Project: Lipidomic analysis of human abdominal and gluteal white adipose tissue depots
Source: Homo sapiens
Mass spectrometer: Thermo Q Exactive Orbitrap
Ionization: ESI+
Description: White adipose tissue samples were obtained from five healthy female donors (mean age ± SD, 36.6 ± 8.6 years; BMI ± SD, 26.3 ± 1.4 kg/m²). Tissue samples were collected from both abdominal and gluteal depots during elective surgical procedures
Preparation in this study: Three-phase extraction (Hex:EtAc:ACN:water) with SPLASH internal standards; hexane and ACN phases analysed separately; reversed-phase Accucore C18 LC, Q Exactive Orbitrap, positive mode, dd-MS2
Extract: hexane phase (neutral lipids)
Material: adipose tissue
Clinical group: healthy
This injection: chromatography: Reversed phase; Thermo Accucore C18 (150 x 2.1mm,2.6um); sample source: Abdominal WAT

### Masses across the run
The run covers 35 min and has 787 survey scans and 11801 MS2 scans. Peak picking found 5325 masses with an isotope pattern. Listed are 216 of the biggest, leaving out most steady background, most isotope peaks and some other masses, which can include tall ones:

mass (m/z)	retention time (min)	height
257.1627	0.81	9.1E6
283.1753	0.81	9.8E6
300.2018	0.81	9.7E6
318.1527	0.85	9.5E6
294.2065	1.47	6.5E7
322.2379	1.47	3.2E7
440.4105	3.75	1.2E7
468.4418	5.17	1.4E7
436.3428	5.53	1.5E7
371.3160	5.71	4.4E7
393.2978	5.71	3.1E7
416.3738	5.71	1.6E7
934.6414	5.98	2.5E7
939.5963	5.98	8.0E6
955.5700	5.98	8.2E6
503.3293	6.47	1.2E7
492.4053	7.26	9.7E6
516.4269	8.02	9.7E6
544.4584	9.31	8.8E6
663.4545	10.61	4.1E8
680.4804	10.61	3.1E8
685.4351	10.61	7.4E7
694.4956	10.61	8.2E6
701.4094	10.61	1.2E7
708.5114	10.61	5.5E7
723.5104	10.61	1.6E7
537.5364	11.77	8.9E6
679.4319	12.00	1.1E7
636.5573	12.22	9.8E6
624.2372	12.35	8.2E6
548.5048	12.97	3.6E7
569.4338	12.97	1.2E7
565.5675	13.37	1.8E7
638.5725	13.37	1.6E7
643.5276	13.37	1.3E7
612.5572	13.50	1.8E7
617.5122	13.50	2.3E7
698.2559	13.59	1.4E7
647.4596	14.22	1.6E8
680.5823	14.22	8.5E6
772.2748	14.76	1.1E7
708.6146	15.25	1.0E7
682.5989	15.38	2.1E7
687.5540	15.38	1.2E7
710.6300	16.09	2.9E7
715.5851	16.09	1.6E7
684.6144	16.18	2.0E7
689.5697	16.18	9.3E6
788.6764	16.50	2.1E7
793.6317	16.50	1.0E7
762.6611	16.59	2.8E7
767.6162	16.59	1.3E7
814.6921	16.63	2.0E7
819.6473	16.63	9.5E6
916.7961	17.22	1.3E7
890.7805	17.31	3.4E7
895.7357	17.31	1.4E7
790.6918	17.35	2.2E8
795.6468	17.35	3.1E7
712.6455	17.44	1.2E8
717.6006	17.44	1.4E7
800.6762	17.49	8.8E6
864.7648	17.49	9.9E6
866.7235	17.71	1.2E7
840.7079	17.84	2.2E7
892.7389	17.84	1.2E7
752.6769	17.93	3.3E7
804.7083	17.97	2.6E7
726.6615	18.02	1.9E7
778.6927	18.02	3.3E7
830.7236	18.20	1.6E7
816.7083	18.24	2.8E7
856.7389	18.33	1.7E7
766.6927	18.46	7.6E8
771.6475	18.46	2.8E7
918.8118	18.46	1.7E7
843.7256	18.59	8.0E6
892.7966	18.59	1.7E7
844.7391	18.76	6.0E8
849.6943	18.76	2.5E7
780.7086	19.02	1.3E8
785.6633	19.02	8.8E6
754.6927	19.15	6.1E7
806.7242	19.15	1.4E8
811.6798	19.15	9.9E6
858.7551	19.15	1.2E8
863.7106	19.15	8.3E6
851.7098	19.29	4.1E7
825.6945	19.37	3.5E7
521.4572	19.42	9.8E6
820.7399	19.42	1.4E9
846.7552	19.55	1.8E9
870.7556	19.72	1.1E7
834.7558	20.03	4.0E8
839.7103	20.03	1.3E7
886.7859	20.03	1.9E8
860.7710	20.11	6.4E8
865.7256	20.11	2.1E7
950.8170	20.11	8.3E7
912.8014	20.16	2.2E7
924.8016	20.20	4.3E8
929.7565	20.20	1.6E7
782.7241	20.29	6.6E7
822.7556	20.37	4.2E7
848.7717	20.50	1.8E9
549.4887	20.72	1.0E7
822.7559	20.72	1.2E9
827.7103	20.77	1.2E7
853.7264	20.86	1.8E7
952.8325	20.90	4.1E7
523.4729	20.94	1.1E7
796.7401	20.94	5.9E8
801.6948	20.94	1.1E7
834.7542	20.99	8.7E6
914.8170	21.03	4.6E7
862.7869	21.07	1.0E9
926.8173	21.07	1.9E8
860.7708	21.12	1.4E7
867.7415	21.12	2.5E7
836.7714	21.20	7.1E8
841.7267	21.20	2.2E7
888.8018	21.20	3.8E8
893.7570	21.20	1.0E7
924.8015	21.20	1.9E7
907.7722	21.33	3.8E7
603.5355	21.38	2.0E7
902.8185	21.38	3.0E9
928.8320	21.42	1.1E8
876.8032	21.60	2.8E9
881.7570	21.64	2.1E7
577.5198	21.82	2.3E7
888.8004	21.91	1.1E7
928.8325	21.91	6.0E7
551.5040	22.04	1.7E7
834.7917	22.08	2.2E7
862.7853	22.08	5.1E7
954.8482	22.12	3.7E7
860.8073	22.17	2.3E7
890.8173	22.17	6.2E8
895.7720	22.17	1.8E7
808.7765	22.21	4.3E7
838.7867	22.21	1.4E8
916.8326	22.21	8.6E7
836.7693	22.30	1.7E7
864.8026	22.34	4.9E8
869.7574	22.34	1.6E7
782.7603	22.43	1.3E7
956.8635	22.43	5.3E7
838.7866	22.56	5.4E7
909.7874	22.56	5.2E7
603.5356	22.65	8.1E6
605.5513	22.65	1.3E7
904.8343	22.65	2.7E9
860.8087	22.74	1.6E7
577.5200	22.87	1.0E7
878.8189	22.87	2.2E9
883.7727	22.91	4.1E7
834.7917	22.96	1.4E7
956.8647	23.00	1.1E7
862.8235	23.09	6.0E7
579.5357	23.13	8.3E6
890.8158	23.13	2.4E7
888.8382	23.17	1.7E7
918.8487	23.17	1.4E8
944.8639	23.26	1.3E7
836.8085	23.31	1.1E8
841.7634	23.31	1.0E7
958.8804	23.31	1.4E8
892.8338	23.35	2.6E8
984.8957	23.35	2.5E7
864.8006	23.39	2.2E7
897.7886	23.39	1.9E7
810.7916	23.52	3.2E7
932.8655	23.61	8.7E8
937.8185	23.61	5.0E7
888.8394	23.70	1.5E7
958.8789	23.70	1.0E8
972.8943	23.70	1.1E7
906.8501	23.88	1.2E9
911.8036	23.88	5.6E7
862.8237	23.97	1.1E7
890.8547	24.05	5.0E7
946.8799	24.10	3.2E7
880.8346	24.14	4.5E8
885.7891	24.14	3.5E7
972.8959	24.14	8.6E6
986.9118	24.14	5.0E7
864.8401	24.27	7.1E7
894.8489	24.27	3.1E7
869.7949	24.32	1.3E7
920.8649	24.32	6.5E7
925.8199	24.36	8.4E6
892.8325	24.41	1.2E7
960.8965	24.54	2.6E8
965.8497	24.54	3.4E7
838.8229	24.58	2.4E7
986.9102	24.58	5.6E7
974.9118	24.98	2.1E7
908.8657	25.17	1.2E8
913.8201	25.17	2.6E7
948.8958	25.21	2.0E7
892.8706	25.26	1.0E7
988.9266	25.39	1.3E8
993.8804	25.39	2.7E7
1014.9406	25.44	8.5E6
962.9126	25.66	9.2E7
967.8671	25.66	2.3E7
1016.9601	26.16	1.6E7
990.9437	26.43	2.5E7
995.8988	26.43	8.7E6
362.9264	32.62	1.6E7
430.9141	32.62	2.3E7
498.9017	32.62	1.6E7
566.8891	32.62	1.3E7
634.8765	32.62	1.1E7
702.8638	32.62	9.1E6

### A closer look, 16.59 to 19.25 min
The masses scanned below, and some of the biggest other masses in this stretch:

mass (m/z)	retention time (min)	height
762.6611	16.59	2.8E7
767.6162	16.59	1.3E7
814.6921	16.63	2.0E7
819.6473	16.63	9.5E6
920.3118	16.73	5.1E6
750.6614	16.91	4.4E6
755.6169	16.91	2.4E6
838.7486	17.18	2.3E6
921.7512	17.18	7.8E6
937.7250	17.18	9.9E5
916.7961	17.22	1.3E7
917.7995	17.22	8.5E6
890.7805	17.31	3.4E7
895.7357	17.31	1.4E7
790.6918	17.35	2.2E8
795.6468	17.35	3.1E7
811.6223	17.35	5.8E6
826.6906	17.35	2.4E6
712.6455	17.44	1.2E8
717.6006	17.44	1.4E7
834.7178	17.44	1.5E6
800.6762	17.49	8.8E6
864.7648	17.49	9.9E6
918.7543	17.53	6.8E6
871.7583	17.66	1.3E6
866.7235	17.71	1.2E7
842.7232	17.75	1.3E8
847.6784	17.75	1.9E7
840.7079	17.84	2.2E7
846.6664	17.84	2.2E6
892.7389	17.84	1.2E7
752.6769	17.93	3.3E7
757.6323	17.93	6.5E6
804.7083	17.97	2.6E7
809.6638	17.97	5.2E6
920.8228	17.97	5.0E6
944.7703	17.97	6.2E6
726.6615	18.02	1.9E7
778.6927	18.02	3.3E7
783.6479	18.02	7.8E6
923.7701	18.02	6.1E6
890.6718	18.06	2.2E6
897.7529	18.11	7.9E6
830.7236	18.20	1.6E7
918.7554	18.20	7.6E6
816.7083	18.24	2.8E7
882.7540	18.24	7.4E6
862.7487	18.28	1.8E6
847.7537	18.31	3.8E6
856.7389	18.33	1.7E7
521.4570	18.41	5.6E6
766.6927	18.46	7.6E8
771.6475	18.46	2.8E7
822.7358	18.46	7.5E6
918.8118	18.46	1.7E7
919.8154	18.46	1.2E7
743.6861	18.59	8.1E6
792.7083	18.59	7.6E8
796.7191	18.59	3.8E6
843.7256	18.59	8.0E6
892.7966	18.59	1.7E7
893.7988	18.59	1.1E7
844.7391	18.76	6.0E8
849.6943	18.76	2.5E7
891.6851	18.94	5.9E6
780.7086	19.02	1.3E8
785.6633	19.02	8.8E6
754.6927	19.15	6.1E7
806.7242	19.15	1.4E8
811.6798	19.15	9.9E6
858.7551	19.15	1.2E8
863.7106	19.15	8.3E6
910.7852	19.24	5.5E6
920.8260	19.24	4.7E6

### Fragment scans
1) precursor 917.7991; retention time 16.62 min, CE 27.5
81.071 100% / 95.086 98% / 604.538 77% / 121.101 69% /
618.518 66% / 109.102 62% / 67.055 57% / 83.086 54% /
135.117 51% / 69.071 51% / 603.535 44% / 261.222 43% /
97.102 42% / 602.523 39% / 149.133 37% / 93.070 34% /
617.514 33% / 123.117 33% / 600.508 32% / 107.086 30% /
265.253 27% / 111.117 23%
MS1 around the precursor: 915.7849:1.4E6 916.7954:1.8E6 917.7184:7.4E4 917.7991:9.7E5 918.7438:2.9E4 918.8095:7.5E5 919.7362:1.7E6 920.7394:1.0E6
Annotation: Ion formula probably C57H106NO7+.

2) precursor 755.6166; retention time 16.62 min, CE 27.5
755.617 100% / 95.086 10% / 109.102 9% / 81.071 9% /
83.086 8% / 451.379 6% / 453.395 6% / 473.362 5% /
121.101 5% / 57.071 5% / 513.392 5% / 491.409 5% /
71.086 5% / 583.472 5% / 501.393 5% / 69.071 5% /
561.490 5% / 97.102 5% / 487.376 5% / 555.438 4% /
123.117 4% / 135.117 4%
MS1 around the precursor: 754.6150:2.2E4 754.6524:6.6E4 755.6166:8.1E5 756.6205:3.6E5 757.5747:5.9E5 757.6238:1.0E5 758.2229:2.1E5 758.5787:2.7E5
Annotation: C46H84NaO6+; most likely C46H84O6 as [M+Na]+. No structure assigned. Class: Glycerolipids.
Peak formulas, by exact mass: 755.617 C46H84NaO6+ (precursor); 583.472 C36H64NaO4+ loss of C10H20O2; 513.392 C31H54NaO4+; 501.393 C30H54NaO4+; 491.409 C29H56NaO4+; 487.376 C29H52NaO4+; 473.362 C28H50NaO4+; 109.102 C8H13+; 97.102 C7H13+; 95.086 C7H11+; 83.086 C6H11+; 81.071 C6H9+; 71.086 C5H11+; 69.071 C5H9+; 57.071 C4H9+

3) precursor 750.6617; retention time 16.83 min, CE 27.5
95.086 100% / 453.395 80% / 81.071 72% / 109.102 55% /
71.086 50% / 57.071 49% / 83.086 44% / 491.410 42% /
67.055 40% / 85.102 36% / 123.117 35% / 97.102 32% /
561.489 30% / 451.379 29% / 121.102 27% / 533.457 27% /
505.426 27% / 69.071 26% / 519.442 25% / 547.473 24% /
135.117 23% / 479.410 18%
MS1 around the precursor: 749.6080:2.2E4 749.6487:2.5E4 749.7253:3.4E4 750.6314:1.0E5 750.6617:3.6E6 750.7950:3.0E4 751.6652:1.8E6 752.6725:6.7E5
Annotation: This mass peaks at the same time as that of scan 2, and the two masses fit one molecule, C46H84O6, as [M+Na]+ there and [M+NH4]+ here. [M+NH4]+ of TG 43:2, C46H84O6 (rule-based lipid annotation).
Peak formulas, by exact mass: 561.489 C36H65O4+ loss of C10H23NO2; 547.473 C35H63O4+; 533.457 C34H61O4+; 519.442 C33H59O4+; 505.426 C32H57O4+; 491.410 C31H55O4+; 479.410 C30H55O4+; 453.395 C28H53O4+; 451.379 C28H51O4+; 109.102 C8H13+; 97.102 C7H13+; 95.086 C7H11+; 85.102 C6H13+; 83.086 C6H11+; 81.071 C6H9+; 71.086 C5H11+; 69.071 C5H9+; 67.055 C5H7+; 57.071 C4H9+

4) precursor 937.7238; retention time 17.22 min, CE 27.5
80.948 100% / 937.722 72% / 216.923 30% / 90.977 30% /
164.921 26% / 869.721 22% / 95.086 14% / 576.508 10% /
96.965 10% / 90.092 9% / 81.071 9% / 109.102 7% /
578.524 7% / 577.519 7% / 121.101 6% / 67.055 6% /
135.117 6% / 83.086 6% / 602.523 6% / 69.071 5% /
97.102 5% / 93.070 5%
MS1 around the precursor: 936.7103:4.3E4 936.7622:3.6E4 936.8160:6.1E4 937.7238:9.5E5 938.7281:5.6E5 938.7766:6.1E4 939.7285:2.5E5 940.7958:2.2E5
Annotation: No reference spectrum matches. No confident formula. By mass alone: 109.102 C8H13+, 97.102 C7H13+, 95.086 C7H11+, 93.070 C7H9+, 90.092 C4H12NO+, 83.086 C6H11+, 81.071 C6H9+, 69.071 C5H9+, 67.055 C5H7+.

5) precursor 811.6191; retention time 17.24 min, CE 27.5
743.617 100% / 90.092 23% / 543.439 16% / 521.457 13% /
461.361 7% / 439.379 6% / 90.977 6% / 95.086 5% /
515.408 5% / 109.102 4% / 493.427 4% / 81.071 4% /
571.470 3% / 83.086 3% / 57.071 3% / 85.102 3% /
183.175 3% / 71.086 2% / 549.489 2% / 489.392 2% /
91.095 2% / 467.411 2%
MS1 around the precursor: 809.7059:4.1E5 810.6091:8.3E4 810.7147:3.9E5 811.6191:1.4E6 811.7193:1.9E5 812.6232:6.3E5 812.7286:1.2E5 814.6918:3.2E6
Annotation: Composition C49H88KO6+; not identified further. This ion alone may not settle the call.

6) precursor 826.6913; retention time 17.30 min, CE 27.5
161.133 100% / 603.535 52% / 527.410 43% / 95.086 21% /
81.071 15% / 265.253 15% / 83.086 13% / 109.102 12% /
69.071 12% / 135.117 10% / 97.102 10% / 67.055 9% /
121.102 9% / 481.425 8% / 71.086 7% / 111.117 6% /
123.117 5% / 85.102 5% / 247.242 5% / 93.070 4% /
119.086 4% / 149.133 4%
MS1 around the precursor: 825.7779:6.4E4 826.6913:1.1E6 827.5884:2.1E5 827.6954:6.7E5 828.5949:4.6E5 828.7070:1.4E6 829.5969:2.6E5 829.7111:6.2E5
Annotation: Ion formula probably C52H92NO6+.
Peak formulas, by exact mass: 603.535 C39H71O4+; 527.410 C34H55O4+; 265.253 C18H33O+; 247.242 C18H31+; 161.133 C12H17+; 119.086 C9H11+; 111.117 C8H15+; 109.102 C8H13+; 97.102 C7H13+; 95.086 C7H11+; 93.070 C7H9+; 85.102 C6H13+; 83.086 C6H11+; 81.071 C6H9+; 71.086 C5H11+; 69.071 C5H9+; 67.055 C5H7+

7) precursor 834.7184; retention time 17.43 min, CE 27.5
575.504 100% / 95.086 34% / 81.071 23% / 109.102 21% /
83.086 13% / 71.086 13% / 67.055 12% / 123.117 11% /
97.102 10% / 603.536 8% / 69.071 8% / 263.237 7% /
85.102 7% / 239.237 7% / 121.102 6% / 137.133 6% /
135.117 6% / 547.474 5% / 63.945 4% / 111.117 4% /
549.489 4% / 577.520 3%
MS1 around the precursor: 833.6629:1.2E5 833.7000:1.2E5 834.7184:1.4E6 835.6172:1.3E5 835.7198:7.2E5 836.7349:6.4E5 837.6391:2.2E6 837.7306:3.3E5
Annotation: Ion formula probably C51H96NO7+.
Peak formulas, by exact mass: 603.536 C39H71O4+; 575.504 C37H67O4+; 549.489 C35H65O4+; 547.474 C35H63O4+; 263.237 C18H31O+; 239.237 C16H31O+; 137.133 C10H17+; 111.117 C8H15+; 109.102 C8H13+; 97.102 C7H13+; 95.086 C7H11+; 85.102 C6H13+; 83.086 C6H11+; 81.071 C6H9+; 71.086 C5H11+; 69.071 C5H9+; 67.055 C5H7+

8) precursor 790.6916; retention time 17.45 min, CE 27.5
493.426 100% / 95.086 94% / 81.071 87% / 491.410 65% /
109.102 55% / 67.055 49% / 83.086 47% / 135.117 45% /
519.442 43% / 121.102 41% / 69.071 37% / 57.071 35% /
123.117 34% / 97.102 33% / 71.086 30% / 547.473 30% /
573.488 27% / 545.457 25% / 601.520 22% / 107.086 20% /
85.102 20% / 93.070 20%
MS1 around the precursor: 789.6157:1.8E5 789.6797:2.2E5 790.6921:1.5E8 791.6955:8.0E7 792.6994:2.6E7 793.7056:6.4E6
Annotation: This mass peaks at the same time as that of scan 5, and together they fit one molecule, C49H88O6, as [M+K]+ there and [M+NH4]+ here. triacylglycerol; TG 46:3; C49H88O6; [M+NH4]+.
Peak formulas, by exact mass: 601.520 C39H69O4+ loss of C10H23NO2; 573.488 C37H65O4+; 547.473 C35H63O4+; 545.457 C35H61O4+; 519.442 C33H59O4+; 493.426 C31H57O4+; 491.410 C31H55O4+; 109.102 C8H13+; 107.086 C8H11+; 97.102 C7H13+; 95.086 C7H11+; 93.070 C7H9+; 85.102 C6H13+; 83.086 C6H11+; 81.071 C6H9+; 71.086 C5H11+; 69.071 C5H9+; 67.055 C5H7+; 57.071 C4H9+

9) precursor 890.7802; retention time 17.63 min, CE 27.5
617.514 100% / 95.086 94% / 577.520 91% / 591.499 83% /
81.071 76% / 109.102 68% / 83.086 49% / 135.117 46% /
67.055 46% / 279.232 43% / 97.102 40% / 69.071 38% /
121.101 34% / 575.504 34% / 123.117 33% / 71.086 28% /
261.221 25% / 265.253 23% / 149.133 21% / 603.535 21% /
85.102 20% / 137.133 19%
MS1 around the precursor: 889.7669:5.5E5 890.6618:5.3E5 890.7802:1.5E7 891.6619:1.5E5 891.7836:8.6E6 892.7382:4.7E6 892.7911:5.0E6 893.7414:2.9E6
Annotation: Composition C55H104NO7+; not identified further. Class: Glycerolipids.
Peak formulas, by exact mass: 577.520 C37H69O4+; 575.504 C37H67O4+; 149.133 C11H17+; 137.133 C10H17+; 109.102 C8H13+; 97.102 C7H13+; 95.086 C7H11+; 85.102 C6H13+; 83.086 C6H11+; 81.071 C6H9+; 71.086 C5H11+; 69.071 C5H9+; 67.055 C5H7+

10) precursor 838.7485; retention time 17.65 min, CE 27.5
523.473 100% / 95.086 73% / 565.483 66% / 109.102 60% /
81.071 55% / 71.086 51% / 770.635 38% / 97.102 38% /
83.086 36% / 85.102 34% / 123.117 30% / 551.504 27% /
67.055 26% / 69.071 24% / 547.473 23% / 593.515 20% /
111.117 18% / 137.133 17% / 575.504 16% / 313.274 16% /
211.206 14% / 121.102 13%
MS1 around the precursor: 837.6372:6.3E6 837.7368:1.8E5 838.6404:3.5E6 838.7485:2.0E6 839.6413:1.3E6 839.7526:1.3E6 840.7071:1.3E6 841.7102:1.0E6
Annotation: Ion formula probably C51H100NO7+. The spectrum may be mixed.
Peak formulas, by exact mass: 593.515 C37H69O5+; 565.483 C35H65O5+; 551.504 C35H67O4+; 523.473 C33H63O4+; 211.206 C14H27O+; 137.133 C10H17+; 111.117 C8H15+; 109.102 C8H13+; 97.102 C7H13+; 95.086 C7H11+; 85.102 C6H13+; 83.086 C6H11+; 81.071 C6H9+; 71.086 C5H11+; 69.071 C5H9+; 67.055 C5H7+

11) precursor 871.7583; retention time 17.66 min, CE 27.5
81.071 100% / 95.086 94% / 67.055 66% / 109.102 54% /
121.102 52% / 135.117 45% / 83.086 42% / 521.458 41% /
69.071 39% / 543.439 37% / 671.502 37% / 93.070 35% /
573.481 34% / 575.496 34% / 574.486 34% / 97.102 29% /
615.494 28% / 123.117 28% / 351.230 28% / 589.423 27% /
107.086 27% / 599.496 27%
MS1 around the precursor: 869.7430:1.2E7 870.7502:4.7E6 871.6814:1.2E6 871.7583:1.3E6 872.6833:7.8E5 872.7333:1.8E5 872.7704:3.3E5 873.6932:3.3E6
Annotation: Composition C55H100NO6+; not identified further. Class: Glycerolipids. The selected precursor is its M+1 isotope peak.

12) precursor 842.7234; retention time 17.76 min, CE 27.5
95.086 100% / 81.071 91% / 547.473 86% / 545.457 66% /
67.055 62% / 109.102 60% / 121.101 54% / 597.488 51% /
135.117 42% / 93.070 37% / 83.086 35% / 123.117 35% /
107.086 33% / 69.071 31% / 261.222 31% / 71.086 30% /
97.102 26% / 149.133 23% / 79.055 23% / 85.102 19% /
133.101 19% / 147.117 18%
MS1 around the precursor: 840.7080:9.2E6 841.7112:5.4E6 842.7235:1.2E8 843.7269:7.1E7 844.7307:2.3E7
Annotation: triacylglycerol; TG 50:5; C53H92O6; [M+NH4]+.
Peak formulas, by exact mass: 547.473 C35H63O4+; 545.457 C35H61O4+; 261.222 C18H29O+; 149.133 C11H17+; 147.117 C11H15+; 133.101 C10H13+; 109.102 C8H13+; 107.086 C8H11+; 97.102 C7H13+; 95.086 C7H11+; 93.070 C7H9+; 85.102 C6H13+; 83.086 C6H11+; 81.071 C6H9+; 79.055 C6H7+; 71.086 C5H11+; 69.071 C5H9+; 67.055 C5H7+

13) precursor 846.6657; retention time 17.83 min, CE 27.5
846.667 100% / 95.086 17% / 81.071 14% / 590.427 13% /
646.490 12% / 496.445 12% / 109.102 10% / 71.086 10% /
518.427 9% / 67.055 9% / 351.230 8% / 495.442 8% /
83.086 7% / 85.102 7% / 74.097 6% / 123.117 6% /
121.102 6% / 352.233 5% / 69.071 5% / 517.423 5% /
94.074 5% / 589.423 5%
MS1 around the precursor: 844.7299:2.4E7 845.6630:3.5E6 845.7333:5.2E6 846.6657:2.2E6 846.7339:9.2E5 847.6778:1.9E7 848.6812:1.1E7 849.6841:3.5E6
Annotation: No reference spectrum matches. No confident formula. By mass alone: 109.102 C8H13+, 95.086 C7H11+, 85.102 C6H13+, 83.086 C6H11+, 81.071 C6H9+, 74.097 C4H12N+, 71.086 C5H11+, 69.071 C5H9+, 67.055 C5H7+.

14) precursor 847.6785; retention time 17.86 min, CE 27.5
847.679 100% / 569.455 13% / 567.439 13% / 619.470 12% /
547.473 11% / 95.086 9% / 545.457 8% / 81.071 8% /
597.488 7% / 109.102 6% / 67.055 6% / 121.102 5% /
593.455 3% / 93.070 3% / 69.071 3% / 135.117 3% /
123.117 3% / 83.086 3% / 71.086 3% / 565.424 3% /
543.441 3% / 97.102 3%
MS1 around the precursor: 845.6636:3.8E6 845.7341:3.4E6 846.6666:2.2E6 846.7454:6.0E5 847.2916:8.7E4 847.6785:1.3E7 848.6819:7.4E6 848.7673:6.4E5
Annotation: Comes out with scan 12, and together they fit one molecule, C53H92O6, as [M+NH4]+ there and [M+Na]+ here. That would make the ion C53H92NaO6+.
Peak formulas, by exact mass: 847.679 C53H92NaO6+ (precursor); 619.470 C39H64NaO4+; 597.488 C37H66NaO4+; 593.455 C37H62NaO4+; 569.455 C35H62NaO4+; 567.439 C35H60NaO4+; 565.424 C35H58NaO4+; 543.441 C33H60NaO4+; 109.102 C8H13+; 97.102 C7H13+; 95.086 C7H11+; 93.070 C7H9+; 83.086 C6H11+; 81.071 C6H9+; 71.086 C5H11+; 69.071 C5H9+; 67.055 C5H7+

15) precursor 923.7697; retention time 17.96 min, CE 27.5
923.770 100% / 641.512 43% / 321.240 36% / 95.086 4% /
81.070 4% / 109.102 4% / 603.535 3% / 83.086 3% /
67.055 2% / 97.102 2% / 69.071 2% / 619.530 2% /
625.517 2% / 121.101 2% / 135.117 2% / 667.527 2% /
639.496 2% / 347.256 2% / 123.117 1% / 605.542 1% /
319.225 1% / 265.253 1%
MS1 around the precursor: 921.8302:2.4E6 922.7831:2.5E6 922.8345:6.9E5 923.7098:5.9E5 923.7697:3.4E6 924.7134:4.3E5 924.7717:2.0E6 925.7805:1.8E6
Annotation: Ion formula probably C57H104NaO7+.

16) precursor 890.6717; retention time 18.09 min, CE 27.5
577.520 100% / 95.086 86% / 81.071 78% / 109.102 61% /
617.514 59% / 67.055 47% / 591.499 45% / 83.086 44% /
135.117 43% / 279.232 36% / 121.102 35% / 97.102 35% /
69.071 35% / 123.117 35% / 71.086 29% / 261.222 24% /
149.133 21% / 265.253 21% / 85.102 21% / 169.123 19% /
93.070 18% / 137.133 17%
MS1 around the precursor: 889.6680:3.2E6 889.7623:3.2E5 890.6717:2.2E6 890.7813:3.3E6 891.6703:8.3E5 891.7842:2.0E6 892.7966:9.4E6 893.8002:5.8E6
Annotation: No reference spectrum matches. No confident formula. By mass alone: 149.133 C11H17+, 137.133 C10H17+, 109.102 C8H13+, 97.102 C7H13+, 95.086 C7H11+, 93.070 C7H9+, 85.102 C6H13+, 83.086 C6H11+, 81.071 C6H9+, 71.086 C5H11+, 69.071 C5H9+, 67.055 C5H7+. The spectrum may be mixed.

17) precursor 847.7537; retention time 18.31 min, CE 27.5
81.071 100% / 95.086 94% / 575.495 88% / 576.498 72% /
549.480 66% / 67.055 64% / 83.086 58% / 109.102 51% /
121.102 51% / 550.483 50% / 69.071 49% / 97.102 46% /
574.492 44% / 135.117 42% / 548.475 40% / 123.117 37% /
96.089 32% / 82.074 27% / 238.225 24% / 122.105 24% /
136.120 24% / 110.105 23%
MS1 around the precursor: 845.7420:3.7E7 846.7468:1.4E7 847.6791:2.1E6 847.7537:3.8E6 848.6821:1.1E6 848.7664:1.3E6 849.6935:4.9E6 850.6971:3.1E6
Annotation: Ion formula probably C52H99N2O6+. This ion alone may not settle the call.
Peak formulas, by exact mass: 575.495 C36H65NO4+•; 549.480 C34H63NO4+•; 109.102 C8H13+; 97.102 C7H13+; 95.086 C7H11+; 83.086 C6H11+; 81.071 C6H9+; 69.071 C5H9+; 67.055 C5H7+

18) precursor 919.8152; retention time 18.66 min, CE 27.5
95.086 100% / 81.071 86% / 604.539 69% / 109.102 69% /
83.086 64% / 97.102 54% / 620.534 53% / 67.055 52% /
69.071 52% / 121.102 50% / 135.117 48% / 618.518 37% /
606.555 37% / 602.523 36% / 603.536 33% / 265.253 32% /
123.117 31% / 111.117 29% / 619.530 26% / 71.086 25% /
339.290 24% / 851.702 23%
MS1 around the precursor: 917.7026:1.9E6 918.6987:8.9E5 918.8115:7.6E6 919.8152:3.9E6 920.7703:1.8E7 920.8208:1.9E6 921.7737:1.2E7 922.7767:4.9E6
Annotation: Ion formula probably C57H108NO7+.

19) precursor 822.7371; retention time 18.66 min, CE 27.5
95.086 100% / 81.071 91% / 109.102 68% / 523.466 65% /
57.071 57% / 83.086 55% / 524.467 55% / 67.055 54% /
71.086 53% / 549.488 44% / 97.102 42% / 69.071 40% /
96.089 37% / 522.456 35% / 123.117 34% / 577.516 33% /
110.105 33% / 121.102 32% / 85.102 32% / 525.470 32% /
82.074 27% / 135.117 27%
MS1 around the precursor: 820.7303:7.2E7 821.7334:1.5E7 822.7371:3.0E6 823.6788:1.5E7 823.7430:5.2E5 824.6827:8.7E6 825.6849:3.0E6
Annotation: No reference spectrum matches. No confident formula. By mass alone: 109.102 C8H13+, 97.102 C7H13+, 95.086 C7H11+, 85.102 C6H13+, 83.086 C6H11+, 81.071 C6H9+, 71.086 C5H11+, 69.071 C5H9+, 67.055 C5H7+.

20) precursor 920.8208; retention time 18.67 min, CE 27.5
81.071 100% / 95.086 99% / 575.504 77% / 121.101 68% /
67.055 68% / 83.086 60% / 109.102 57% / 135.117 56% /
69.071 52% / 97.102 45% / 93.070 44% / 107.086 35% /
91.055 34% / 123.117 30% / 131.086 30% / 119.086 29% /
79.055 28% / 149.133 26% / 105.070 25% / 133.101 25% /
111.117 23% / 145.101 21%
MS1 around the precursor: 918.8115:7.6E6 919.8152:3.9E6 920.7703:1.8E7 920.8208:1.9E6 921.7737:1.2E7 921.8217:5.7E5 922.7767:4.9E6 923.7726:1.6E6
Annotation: Ion formula probably C57H108NO7+. The spectrum may be mixed.

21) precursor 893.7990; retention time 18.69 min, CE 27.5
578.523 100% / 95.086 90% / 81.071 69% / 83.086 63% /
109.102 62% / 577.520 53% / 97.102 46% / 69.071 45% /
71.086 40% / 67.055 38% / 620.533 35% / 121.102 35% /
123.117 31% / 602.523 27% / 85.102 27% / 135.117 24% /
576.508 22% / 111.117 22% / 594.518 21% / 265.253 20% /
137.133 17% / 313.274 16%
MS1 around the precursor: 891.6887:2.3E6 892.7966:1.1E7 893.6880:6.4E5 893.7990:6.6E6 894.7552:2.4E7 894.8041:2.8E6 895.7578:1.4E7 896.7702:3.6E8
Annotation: Composition C55H106NO7+; not identified further. The selected precursor is its M+1 isotope peak.

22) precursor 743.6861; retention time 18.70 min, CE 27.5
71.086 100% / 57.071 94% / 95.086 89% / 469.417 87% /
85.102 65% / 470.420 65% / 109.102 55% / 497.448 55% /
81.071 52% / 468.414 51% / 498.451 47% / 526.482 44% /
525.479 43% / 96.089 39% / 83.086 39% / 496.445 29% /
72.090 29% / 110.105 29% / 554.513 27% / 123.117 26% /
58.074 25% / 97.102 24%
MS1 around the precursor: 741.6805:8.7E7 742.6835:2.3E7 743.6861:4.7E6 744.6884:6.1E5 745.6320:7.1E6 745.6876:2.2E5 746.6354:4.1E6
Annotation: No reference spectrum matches. Candidate ion formulas, none certain: C44H91N2O6+, score 0.09. By mass alone: 109.102 C8H13+, 97.102 C7H13+, 95.086 C7H11+, 85.102 C6H13+, 83.086 C6H11+, 81.071 C6H9+, 71.086 C5H11+, 57.071 C4H9+.

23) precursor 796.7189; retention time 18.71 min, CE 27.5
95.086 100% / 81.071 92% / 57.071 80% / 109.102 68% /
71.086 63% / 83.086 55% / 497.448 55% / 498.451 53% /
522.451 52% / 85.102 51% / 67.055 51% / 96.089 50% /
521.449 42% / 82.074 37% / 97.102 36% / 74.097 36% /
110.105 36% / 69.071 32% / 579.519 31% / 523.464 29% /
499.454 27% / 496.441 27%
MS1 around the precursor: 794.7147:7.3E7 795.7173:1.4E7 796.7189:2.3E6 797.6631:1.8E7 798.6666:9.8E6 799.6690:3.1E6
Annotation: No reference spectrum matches. No confident formula. By mass alone: 109.102 C8H13+, 97.102 C7H13+, 95.086 C7H11+, 85.102 C6H13+, 83.086 C6H11+, 81.071 C6H9+, 74.097 C4H12N+, 71.086 C5H11+, 69.071 C5H9+, 67.055 C5H7+.

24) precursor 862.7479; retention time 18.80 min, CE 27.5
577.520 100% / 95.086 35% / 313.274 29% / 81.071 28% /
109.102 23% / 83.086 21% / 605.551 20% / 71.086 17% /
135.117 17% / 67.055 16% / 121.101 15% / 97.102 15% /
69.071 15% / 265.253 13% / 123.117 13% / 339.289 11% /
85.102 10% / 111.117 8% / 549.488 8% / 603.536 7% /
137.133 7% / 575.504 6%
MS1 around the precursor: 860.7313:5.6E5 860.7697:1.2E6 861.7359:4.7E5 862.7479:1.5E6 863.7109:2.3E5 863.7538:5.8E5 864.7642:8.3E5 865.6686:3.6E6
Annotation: C53H100NO7+; most likely C53H96O7 as [M+NH4]+. No structure assigned. Class: Glycerolipids.
Peak formulas, by exact mass: 605.551 C39H73O4+; 603.536 C39H71O4+; 577.520 C37H69O4+; 265.253 C18H33O+; 137.133 C10H17+; 111.117 C8H15+; 109.102 C8H13+; 97.102 C7H13+; 95.086 C7H11+; 85.102 C6H13+; 83.086 C6H11+; 81.071 C6H9+; 71.086 C5H11+; 69.071 C5H9+; 67.055 C5H7+

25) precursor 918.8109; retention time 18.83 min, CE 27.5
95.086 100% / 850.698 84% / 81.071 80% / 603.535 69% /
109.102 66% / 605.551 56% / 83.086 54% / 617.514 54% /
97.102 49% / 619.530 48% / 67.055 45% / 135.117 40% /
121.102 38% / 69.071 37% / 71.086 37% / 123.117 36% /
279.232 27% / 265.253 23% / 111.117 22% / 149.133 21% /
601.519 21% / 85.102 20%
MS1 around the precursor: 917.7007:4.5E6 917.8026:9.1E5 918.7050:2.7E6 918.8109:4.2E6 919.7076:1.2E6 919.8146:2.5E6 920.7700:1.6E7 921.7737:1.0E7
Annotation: Ion formula probably C57H108NO7+.
Peak formulas, by exact mass: 603.535 C39H71O4+; 149.133 C11H17+; 111.117 C8H15+; 109.102 C8H13+; 97.102 C7H13+; 95.086 C7H11+; 85.102 C6H13+; 83.086 C6H11+; 81.071 C6H9+; 71.086 C5H11+; 69.071 C5H9+; 67.055 C5H7+

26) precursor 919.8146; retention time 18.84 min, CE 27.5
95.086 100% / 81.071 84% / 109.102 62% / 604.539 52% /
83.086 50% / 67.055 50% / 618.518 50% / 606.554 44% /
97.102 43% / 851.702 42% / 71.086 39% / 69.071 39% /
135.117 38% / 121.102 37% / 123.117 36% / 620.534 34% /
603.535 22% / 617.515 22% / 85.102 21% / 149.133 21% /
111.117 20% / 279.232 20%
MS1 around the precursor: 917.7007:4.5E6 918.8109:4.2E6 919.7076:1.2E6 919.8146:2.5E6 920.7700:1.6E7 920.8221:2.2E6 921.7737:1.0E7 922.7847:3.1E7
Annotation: Ion formula probably C57H108NO7+.

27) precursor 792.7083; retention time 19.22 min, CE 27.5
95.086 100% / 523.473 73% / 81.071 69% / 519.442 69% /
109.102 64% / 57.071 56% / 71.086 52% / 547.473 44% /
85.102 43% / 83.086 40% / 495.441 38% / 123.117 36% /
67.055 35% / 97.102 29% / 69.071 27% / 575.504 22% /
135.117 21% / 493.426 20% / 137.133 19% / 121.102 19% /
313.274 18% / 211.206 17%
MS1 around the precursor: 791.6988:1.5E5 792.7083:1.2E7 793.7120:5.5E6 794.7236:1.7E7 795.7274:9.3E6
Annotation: triacylglycerol; TG 46:2; C49H90O6; [M+NH4]+.
Peak formulas, by exact mass: 547.473 C35H63O4+; 523.473 C33H63O4+; 519.442 C33H59O4+; 495.441 C31H59O4+; 211.206 C14H27O+; 137.133 C10H17+; 109.102 C8H13+; 97.102 C7H13+; 95.086 C7H11+; 85.102 C6H13+; 83.086 C6H11+; 81.071 C6H9+; 71.086 C5H11+; 69.071 C5H9+; 67.055 C5H7+; 57.071 C4H9+

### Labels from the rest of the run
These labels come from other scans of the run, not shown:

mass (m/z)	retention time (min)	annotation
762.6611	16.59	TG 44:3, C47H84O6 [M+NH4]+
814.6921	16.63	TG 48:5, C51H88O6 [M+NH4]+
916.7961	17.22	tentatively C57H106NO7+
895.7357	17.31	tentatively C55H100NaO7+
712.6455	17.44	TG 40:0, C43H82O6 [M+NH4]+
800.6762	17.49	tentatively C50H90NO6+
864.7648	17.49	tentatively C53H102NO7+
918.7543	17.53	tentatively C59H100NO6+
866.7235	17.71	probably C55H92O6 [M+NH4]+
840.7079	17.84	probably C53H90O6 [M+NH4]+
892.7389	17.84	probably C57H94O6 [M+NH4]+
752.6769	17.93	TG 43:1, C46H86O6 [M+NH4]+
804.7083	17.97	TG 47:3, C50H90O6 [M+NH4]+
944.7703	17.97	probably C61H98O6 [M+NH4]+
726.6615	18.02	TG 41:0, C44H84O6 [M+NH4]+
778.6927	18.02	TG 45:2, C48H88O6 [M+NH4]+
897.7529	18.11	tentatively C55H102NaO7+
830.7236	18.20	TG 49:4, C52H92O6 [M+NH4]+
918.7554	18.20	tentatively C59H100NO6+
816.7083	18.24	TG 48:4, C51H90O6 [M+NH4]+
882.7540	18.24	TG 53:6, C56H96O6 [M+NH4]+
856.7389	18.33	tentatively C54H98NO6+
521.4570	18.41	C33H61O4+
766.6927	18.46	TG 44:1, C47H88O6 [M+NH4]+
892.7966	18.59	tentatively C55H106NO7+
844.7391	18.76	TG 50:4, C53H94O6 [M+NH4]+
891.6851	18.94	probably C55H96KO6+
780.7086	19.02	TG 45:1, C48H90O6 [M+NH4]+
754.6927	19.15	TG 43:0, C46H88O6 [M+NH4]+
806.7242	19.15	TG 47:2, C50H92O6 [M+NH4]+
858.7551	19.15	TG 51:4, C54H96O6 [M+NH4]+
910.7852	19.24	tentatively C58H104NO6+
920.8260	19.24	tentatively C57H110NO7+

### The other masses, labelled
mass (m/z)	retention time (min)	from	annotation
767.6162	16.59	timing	probably [M+Na]+ of the molecule that gives 762.6611 (TG 44:3)
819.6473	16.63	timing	probably [M+Na]+ of the molecule that gives 814.6921 (TG 48:5)
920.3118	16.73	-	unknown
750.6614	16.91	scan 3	TG 43:2, C46H84O6 [M+NH4]+
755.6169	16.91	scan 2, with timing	probably [M+Na]+ of the molecule that gives 750.6614 (TG 43:2)
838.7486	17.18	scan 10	tentatively C51H100NO7+ (the spectrum may be mixed)
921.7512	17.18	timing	probably [M+Na]+ of the molecule that gives 916.7961 (tentatively C57H102O7)
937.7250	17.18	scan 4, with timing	probably [M+K]+ of the molecule that gives 916.7961 (tentatively C57H102O7)
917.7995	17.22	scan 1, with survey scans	probably an isotope peak of 916.7961
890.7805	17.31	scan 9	C55H104NO7+
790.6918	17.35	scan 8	TG 46:3, C49H88O6 [M+NH4]+
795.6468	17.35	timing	probably [M+Na]+ of the molecule that gives 790.6918 (TG 46:3)
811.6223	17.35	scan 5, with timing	probably [M+K]+ of the molecule that gives 790.6918 (TG 46:3)
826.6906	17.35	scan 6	tentatively C52H92NO6+
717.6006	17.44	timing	probably [M+Na]+ of the molecule that gives 712.6455 (TG 40:0)
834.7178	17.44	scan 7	tentatively C51H96NO7+
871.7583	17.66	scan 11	perhaps an isotope peak of C55H100NO6+
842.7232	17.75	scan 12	TG 50:5, C53H92O6 [M+NH4]+
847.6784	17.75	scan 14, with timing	probably [M+Na]+ of the molecule that gives 842.7232 (TG 50:5)
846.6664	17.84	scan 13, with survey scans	probably an isotope peak of 845.6636
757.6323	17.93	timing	probably [M+Na]+ of the molecule that gives 752.6769 (TG 43:1)
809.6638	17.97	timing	probably [M+Na]+ of the molecule that gives 804.7083 (TG 47:3)
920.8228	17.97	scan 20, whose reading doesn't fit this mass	unknown
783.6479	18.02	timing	probably [M+Na]+ of the molecule that gives 778.6927 (TG 45:2)
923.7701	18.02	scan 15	tentatively C57H104NaO7+
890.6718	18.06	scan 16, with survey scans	probably an isotope peak of 889.6685
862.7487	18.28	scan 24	probably C53H96O7 [M+NH4]+
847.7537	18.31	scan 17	tentatively C52H99N2O6+
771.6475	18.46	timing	probably [M+Na]+ of the molecule that gives 766.6927 (TG 44:1)
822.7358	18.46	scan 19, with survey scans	probably an isotope peak of 818.7237
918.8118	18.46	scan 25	tentatively C57H108NO7+
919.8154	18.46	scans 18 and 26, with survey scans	probably an isotope peak of 918.8118
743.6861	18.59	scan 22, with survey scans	probably an isotope peak of 740.6770
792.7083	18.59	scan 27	TG 46:2, C49H90O6 [M+NH4]+
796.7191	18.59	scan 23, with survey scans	probably an isotope peak of 792.7083
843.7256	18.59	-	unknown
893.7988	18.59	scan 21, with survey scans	probably an isotope peak of 892.7966
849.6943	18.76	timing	probably [M+Na]+ of the molecule that gives 844.7391 (TG 50:4)
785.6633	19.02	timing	probably [M+Na]+ of the molecule that gives 780.7086 (TG 45:1)
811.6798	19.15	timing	probably [M+Na]+ of the molecule that gives 806.7242 (TG 47:2)
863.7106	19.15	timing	probably [M+Na]+ of the molecule that gives 858.7551 (TG 51:4)

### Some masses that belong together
- At 16.59 min, 2 masses probably come from one molecule, TG 44:3 (C47H84O6): 762.6611 [M+NH4]+ and 767.6162 [M+Na]+.
- At 16.63 min, 2 masses probably come from one molecule, TG 48:5 (C51H88O6): 814.6921 [M+NH4]+ and 819.6473 [M+Na]+.
- At 16.91 min, 2 masses probably come from one molecule, TG 43:2 (C46H84O6): 750.6614 [M+NH4]+ and 755.6169 [M+Na]+.
- At 17.22 min, 3 masses probably come from one molecule, C57H102O7: 916.7961 [M+NH4]+, 921.7512 [M+Na]+ and 937.7250 [M+K]+.
- At 17.35 min, 3 masses probably come from one molecule, TG 46:3 (C49H88O6): 790.6918 [M+NH4]+, 795.6468 [M+Na]+ and 811.6223 [M+K]+.
- At 17.44 min, 2 masses probably come from one molecule, TG 40:0 (C43H82O6): 712.6455 [M+NH4]+ and 717.6006 [M+Na]+.
- At 17.75 min, 2 masses probably come from one molecule, TG 50:5 (C53H92O6): 842.7232 [M+NH4]+ and 847.6784 [M+Na]+.
- At 17.93 min, 2 masses probably come from one molecule, TG 43:1 (C46H86O6): 752.6769 [M+NH4]+ and 757.6323 [M+Na]+.
- At 17.97 min, 2 masses probably come from one molecule, TG 47:3 (C50H90O6): 804.7083 [M+NH4]+ and 809.6638 [M+Na]+.
- At 18.02 min, 2 masses probably come from one molecule, TG 45:2 (C48H88O6): 778.6927 [M+NH4]+ and 783.6479 [M+Na]+.
- At 18.46 min, 2 masses probably come from one molecule, TG 44:1 (C47H88O6): 766.6927 [M+NH4]+ and 771.6475 [M+Na]+.
- At 18.76 min, 2 masses probably come from one molecule, TG 50:4 (C53H94O6): 844.7391 [M+NH4]+ and 849.6943 [M+Na]+.
- At 19.02 min, 2 masses probably come from one molecule, TG 45:1 (C48H90O6): 780.7086 [M+NH4]+ and 785.6633 [M+Na]+.
- At 19.15 min, 2 masses probably come from one molecule, TG 47:2 (C50H92O6): 806.7242 [M+NH4]+ and 811.6798 [M+Na]+.
- At 19.15 min, 2 masses probably come from one molecule, TG 51:4 (C54H96O6): 858.7551 [M+NH4]+ and 863.7106 [M+Na]+.